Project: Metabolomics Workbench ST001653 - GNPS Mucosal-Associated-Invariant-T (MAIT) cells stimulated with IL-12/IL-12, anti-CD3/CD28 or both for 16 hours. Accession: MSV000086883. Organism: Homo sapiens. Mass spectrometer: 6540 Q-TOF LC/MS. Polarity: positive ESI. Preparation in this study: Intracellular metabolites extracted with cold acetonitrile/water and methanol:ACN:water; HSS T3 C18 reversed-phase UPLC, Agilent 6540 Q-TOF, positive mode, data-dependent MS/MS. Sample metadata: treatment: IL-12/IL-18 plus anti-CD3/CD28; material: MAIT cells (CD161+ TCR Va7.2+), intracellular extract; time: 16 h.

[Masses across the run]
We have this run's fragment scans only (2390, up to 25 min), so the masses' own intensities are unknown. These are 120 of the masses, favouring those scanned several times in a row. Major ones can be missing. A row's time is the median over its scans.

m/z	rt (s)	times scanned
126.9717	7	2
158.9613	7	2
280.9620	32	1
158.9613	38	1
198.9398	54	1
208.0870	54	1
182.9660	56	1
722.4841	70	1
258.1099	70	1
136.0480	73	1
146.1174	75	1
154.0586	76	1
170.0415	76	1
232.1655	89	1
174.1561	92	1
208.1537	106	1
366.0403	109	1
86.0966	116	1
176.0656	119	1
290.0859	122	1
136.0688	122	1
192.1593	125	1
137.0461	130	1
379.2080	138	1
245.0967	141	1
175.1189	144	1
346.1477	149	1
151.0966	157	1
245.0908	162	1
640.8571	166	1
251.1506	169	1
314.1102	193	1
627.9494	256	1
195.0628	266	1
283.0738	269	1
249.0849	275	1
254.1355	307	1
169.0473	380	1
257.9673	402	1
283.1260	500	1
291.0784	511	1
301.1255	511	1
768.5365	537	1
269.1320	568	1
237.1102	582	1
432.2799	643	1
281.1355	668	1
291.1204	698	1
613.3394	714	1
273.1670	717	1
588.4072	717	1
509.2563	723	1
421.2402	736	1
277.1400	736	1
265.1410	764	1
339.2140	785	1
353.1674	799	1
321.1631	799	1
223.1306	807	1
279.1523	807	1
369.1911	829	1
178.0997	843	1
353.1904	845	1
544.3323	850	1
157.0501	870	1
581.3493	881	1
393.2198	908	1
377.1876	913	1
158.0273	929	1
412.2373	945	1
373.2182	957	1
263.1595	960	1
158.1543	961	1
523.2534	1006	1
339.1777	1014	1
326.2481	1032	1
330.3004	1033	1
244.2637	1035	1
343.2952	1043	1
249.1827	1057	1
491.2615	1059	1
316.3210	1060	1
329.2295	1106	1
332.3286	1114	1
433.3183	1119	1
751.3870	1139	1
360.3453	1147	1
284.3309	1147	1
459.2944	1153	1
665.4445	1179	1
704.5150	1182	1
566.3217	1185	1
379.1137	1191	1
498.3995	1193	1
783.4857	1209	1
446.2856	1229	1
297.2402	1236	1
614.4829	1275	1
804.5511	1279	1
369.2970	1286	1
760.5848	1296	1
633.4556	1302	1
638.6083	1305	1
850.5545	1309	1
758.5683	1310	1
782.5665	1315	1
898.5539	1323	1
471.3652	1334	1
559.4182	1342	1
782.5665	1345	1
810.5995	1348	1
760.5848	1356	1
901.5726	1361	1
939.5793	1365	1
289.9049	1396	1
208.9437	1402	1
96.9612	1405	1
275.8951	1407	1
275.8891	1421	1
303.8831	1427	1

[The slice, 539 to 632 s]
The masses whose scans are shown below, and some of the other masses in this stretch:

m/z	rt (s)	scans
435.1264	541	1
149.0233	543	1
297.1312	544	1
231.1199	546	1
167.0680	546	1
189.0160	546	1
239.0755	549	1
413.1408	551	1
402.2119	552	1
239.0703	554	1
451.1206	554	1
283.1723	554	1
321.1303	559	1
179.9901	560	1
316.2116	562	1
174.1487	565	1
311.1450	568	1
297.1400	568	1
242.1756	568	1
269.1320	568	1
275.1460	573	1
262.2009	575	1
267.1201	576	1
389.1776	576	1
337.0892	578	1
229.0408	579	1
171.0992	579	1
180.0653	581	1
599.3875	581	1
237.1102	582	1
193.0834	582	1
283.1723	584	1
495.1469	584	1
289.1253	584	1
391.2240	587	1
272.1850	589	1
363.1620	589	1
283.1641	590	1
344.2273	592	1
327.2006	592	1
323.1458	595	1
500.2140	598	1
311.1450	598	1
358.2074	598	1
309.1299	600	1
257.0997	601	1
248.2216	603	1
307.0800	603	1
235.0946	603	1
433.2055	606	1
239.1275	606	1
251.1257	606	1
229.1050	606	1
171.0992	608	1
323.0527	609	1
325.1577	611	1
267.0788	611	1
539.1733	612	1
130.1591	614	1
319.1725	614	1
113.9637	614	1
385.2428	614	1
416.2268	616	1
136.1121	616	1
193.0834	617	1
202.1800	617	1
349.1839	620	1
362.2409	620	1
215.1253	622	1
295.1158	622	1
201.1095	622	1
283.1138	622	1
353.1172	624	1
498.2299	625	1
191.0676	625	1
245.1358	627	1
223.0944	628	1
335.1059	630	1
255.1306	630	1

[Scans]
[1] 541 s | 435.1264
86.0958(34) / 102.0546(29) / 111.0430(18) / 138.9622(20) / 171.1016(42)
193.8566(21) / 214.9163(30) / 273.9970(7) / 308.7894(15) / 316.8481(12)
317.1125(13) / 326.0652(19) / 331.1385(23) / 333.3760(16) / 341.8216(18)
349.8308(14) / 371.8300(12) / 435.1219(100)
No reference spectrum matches. Formula: undetermined. Small ions: 171.1016 C9H15O3+, 102.0546 C4H8NO2+, 86.0958 C5H12N+. Commonly read as 86.0958 (leucine or isoleucine immonium), though other structures fit.

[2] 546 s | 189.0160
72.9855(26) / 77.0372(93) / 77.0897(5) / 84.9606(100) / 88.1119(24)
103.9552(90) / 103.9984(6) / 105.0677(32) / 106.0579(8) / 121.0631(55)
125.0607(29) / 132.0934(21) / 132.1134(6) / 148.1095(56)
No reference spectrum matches. Formula: undetermined.

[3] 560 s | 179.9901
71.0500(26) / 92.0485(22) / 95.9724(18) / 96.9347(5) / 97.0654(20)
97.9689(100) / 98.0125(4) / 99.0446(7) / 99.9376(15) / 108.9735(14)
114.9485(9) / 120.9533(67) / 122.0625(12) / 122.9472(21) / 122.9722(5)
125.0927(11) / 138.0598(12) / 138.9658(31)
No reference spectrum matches. Formula: undetermined.

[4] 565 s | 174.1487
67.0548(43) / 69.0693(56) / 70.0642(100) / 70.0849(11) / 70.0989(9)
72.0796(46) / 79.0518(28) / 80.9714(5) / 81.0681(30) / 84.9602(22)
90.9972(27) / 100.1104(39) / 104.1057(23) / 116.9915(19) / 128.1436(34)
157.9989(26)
C9H20NO2+; most likely C9H19NO2 as [M+H]+. No structure assigned.

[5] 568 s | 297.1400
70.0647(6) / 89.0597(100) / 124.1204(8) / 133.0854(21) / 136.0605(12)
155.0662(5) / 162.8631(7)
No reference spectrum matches. Formula: undetermined. Small ions: 89.0597 C4H9O2+, 70.0647 C4H8N+. Commonly read as 89.0597 (polyethylene glycol unit), though other structures fit.

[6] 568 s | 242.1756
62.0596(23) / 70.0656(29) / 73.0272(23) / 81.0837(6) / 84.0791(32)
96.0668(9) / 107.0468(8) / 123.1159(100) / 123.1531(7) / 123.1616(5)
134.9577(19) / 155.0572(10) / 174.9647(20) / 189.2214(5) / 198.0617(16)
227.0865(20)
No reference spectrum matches. Formula: undetermined. Small ions: 70.0656 C4H8N+, 62.0596 C2H8NO+. Commonly read as 70.0656 (proline immonium), though other structures fit.

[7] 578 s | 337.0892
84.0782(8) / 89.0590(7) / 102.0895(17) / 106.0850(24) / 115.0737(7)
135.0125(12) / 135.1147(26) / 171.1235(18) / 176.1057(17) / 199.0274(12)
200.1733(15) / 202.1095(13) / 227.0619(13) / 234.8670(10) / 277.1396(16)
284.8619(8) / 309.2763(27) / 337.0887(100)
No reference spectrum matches. Formula: undetermined. Small ions: 171.1235 C7H15N4O+, 89.0590 C4H9O2+. Commonly read as 89.0590 (polyethylene glycol unit), though other structures fit.

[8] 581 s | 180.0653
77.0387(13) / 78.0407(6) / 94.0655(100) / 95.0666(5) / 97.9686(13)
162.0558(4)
C9H10NO3+; most likely C9H9NO3 as [M+H]+. No structure assigned. (p = 0.94).
Peaks: 162.0558: C9H8NO2+ (H2O lost); 94.0655: C6H8N+ (C3H2O3 lost); 77.0387: C6H5+
Candidates for C9H9NO3 [M+H]+, with the chance of each: 4-Acetamidobenzoic acid, CC(=O)Nc1ccc(C(=O)O)cc1 0.19; none of these 0.81

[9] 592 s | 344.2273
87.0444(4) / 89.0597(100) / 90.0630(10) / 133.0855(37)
[M+NH4]+ of C14H30O8: heptaethylene glycol, OCCOCCOCCOCCOCCOCCOCCO. (p = 0.93). Likely class: Organooxygen compounds.
Peaks: 133.0855: C6H13O3+; 89.0597: C4H9O2+; 87.0444: C4H7O2+
Candidates for C14H30O8 [M+NH4]+, with the chance of each: heptaethylene glycol, OCCOCCOCCOCCOCCOCCOCCO 0.93; none of these 0.07

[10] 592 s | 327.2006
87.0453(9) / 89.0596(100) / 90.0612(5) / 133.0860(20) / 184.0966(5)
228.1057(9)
Elutes with scan 9, and the two masses fit one molecule, C14H30O8, as [M+NH4]+ there and [M+H]+ here. [M+H]+ of C14H30O8, probably heptaethylene glycol, OCCOCCOCCOCCOCCOCCOCCO. (p = 0.78). Likely class: Organooxygen compounds. This scan alone may not settle the call.
Peaks: 133.0860: C6H13O3+; 89.0596: C4H9O2+
Candidates for C14H30O8 [M+H]+, with the chance of each: heptaethylene glycol, OCCOCCOCCOCCOCCOCCOCCO 0.78; none of these 0.22

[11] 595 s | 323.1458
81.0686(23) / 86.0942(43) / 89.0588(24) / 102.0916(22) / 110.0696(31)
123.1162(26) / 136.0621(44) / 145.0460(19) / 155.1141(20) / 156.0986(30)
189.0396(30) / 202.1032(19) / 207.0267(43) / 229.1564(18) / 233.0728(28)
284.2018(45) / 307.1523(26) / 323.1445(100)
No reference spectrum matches. Formula: undetermined. Small ions: 123.1162 C9H15+, 102.0916 C5H12NO+.

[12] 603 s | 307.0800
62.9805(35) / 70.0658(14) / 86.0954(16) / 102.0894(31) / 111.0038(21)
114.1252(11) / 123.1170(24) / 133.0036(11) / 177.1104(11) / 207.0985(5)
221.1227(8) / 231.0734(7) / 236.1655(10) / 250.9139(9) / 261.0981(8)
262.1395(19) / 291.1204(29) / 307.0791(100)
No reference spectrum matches. Formula: undetermined. Small ions: 123.1170 C9H15+, 70.0658 C4H8N+. Commonly read as 70.0658 (proline immonium), though other structures fit.

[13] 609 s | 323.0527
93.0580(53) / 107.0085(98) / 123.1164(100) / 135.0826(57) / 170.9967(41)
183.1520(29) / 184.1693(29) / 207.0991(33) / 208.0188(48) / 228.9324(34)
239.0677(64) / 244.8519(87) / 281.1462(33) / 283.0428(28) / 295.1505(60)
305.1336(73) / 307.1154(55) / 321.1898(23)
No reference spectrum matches. Formula: undetermined.

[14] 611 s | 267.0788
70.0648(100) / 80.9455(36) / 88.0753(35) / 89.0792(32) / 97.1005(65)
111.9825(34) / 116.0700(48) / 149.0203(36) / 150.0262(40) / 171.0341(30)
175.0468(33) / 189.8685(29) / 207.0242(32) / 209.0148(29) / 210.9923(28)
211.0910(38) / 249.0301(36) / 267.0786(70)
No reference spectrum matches. Formula: undetermined. Small ions: 116.0700 C5H10NO2+, 97.1005 C7H13+, 88.0753 C4H10NO+, 70.0648 C4H8N+. Commonly read as 70.0648 (proline immonium), though other structures fit.

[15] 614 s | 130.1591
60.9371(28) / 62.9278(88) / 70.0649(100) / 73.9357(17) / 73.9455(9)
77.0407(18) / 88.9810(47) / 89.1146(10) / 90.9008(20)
Best ion formula, uncertain: C8H20N+. This scan alone may not settle the call. Some main peaks are unassigned, so the spectrum may be mixed.

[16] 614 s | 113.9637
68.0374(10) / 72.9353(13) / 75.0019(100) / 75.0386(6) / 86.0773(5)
Reads as inorganic or metal-containing ion. This scan alone may not settle the call. (p = 0.78)

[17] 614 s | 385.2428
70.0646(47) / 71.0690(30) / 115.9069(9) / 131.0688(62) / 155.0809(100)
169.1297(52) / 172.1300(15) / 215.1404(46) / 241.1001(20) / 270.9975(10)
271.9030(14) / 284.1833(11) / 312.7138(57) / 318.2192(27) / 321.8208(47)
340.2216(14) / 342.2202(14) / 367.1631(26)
Best ion formula, uncertain: C18H33N4O5+. This spectrum alone may not be enough to confirm it.

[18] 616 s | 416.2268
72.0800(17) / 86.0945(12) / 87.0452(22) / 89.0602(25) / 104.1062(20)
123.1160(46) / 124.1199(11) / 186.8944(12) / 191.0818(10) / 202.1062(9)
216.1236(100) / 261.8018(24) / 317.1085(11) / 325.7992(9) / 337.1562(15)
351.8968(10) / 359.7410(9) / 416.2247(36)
C20H34NO8+; most likely C20H33NO8 as [M+H]+. No structure assigned. This scan alone may not settle the call. (p = 0.88).
Peaks: 416.2247: precursor; 216.1236: C10H18NO4+; 123.1160: C9H15+; 104.1062: C5H14NO+; 89.0602: C4H9O2+; 72.0800: C4H10N+

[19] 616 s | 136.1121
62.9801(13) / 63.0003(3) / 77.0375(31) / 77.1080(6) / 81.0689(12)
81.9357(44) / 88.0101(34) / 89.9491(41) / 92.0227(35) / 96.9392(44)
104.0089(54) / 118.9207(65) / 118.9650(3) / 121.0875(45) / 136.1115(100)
Best ion formula, uncertain: C9H14N+. Some main peaks are unassigned, so the spectrum may be mixed.

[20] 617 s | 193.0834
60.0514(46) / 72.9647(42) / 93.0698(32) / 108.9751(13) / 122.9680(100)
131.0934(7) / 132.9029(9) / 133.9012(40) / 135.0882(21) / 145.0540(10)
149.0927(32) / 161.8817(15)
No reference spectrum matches. Formula: undetermined. Neutral losses: CO2 to 149.0927. Small ions: 93.0698 C7H9+.

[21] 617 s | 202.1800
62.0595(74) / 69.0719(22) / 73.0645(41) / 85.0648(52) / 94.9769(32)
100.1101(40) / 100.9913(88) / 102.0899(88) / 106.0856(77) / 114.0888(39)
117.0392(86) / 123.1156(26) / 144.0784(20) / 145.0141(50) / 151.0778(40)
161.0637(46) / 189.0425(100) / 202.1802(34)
C11H24NO2+; most likely C11H23NO2 as [M+H]+. No structure assigned. Some main peaks are unassigned, so the spectrum may be mixed.

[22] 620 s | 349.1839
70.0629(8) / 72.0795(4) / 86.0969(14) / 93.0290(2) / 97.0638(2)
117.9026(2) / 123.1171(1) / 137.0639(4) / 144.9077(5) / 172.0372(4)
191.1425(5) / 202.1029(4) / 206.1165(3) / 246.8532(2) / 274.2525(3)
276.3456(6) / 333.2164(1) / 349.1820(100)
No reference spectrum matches. Formula: undetermined. Small ions: 123.1171 C9H15+, 86.0969 C5H12N+. Commonly read as 86.0969 (leucine or isoleucine immonium), though other structures fit.

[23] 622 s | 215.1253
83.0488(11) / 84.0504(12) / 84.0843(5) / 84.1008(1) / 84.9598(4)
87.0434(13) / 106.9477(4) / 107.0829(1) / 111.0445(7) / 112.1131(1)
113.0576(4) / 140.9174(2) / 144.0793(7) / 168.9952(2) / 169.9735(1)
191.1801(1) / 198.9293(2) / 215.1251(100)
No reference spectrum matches. Formula: undetermined. Small ions: 87.0434 C4H7O2+.

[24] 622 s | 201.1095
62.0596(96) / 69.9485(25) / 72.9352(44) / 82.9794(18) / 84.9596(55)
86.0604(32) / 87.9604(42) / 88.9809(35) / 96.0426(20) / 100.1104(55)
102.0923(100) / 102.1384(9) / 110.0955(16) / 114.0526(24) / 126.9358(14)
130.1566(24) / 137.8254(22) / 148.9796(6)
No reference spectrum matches. Formula: undetermined. Small ions: 62.0596 C2H8NO+.

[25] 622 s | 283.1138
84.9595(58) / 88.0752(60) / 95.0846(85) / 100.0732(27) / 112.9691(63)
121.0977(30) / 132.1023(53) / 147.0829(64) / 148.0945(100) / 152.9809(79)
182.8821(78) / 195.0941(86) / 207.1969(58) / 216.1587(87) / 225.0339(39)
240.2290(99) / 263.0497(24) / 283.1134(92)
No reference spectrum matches. Formula: undetermined. Small ions: 88.0752 C4H10NO+.

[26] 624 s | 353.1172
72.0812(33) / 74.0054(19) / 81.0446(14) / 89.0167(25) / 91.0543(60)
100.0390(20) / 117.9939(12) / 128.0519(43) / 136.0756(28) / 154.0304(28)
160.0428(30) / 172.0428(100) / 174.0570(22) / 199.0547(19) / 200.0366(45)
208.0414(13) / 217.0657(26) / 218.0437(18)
C16H21N2O5S+; most likely C16H20N2O5S as [M+H]+. No structure assigned. (p = 0.94).
Peaks: 218.0437: C11H8NO4+; 200.0366: C8H10NO3S+; 172.0428: C7H10NO2S+; 160.0428: C6H10NO2S+; 136.0756: C8H10NO+; 128.0519: C6H10NS+; 100.0390: C4H6NO2+; 91.0543: C7H7+; 89.0167: C2H5N2S+; 81.0446: C4H5N2+; 74.0054: C2H4NS+; 72.0812: C4H10N+
Candidates for C16H20N2O5S [M+H]+, with the chance of each: Benzylpenicilloic acid, CC1(C)SC(C(NC(=O)Cc2ccccc2)C(=O)O)NC1C(=O)O 0.33; CC1(C)C(C(=O)O)N2C(=O)C(NC(=O)Cc3ccccc3)C2[SH]1O 0.14; none of these 0.53

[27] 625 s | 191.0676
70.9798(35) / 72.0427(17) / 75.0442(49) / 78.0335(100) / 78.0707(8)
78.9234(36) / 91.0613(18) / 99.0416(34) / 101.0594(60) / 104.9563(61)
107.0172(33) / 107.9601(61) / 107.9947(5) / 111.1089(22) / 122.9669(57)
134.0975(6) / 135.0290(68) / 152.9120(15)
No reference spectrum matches. Formula: undetermined. Small ions: 75.0442 C3H7O2+.

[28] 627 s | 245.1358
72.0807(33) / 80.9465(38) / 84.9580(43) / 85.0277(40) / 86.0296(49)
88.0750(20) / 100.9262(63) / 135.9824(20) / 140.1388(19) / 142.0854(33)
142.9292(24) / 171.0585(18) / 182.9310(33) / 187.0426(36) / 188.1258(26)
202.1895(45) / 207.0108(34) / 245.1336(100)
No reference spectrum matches. Formula: undetermined. Small ions: 88.0750 C4H10NO+, 85.0277 C4H5O2+, 72.0807 C4H10N+.

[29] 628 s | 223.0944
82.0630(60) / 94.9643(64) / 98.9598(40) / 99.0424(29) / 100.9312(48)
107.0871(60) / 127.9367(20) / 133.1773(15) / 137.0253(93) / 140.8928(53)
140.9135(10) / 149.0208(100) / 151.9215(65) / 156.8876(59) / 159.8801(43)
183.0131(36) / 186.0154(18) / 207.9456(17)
Best ion formula, uncertain: C10H16NaO4+. Some main peaks are unassigned, so the spectrum may be mixed.

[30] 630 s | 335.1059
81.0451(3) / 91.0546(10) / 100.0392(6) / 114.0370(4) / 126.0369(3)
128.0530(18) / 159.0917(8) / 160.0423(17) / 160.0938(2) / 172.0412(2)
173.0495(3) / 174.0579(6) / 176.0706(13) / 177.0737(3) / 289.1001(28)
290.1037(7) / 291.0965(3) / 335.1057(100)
Tentative: Penicillin G (C16H18N2O4S, [M+H]+), CC1(C)SC2C(NC(=O)Cc3ccccc3)C(=O)N2C1C(=O)O, or a close isomer.
Peaks: 335.1057: precursor; 289.1001: C15H17N2O2S+ (CH2O2 lost); 176.0706: C10H10NO2+; 174.0579: C7H12NO2S+; 160.0423: C6H10NO2S+; 159.0917: C10H11N2+; 128.0530: C6H10NS+; 100.0392: C4H6NO2+

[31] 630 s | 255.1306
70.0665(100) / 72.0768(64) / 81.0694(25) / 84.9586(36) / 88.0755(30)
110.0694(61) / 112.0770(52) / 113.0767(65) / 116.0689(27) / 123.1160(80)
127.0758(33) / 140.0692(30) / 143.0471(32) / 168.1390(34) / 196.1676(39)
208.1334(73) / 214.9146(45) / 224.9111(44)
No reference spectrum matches. Formula: undetermined. Small ions: 127.0758 C7H11O2+, 88.0755 C4H10NO+, 81.0694 C6H9+.

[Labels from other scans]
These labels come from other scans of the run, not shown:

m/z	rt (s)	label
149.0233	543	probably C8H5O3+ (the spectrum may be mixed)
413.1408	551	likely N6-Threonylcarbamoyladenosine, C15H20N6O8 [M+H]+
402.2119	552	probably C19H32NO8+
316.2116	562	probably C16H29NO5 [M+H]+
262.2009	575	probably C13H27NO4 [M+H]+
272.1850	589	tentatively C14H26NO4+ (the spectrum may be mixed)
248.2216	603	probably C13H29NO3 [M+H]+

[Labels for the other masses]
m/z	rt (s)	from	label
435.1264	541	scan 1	unlabelled
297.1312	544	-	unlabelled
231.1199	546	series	likely an ethoxylated polymer, in a series with steps of C2H4O
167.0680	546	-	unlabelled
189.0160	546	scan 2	unlabelled
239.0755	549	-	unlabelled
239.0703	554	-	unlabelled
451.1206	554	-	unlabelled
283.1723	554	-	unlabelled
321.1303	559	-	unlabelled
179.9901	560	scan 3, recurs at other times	unlabelled (perhaps background, or a peak's tail)
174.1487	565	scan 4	probably C9H19NO2 [M+H]+
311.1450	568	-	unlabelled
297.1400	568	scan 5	unlabelled
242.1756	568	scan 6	unlabelled
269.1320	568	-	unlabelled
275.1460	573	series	likely an ethoxylated polymer, in a series with steps of C2H4O
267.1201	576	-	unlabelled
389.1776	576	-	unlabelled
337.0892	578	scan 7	unlabelled
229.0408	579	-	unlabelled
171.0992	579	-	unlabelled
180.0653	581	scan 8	probably C9H9NO3 [M+H]+
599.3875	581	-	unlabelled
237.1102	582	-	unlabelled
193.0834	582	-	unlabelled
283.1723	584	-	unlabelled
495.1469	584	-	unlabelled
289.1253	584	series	likely an ethoxylated polymer, in a series with steps of C2H4O
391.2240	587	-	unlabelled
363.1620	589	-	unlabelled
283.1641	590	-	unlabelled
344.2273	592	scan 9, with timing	probably [M+NH4]+ of the molecule that gives 327.2006 (likely heptaethylene glycol), usually a lab contaminant
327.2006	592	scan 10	likely heptaethylene glycol, C14H30O8 [M+H]+, usually a lab contaminant
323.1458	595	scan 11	unlabelled
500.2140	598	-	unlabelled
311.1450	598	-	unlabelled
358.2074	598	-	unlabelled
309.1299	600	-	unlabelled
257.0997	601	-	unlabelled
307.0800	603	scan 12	unlabelled
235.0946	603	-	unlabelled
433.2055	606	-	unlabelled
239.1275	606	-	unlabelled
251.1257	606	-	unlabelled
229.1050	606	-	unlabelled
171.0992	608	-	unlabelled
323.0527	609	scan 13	unlabelled
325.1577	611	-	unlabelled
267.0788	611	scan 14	unlabelled
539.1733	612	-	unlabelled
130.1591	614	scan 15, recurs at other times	tentatively C8H20N+ (the spectrum may be mixed) (perhaps background, or a peak's tail)
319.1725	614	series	likely an ethoxylated polymer, in a series with steps of C2H4O
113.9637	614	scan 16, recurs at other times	probably an inorganic or metal-containing ion (perhaps background, or a peak's tail)
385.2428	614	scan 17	tentatively C18H33N4O5+
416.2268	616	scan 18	probably C20H33NO8 [M+H]+
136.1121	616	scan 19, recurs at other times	tentatively C9H14N+ (the spectrum may be mixed) (perhaps background, or a peak's tail)
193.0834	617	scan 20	unlabelled
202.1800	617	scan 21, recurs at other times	probably C11H23NO2 [M+H]+ (the spectrum may be mixed) (perhaps background, or a peak's tail)
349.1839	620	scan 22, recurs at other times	unlabelled (perhaps background, or a peak's tail)
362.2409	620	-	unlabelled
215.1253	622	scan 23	unlabelled
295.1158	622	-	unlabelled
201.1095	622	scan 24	unlabelled
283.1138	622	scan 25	unlabelled
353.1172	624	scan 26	probably C16H20N2O5S [M+H]+
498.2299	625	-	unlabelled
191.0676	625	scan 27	unlabelled
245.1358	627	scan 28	unlabelled
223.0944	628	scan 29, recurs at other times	tentatively C10H16NaO4+ (the spectrum may be mixed) (perhaps background, or a peak's tail)
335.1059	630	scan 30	tentatively Penicillin G or an isomer, C16H18N2O4S [M+H]+
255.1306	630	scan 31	unlabelled

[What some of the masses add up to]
- At 592 s, 2 masses probably come from one molecule, likely heptaethylene glycol (C14H30O8), usually a lab contaminant: 327.2006 [M+H]+ and 344.2273 [M+NH4]+.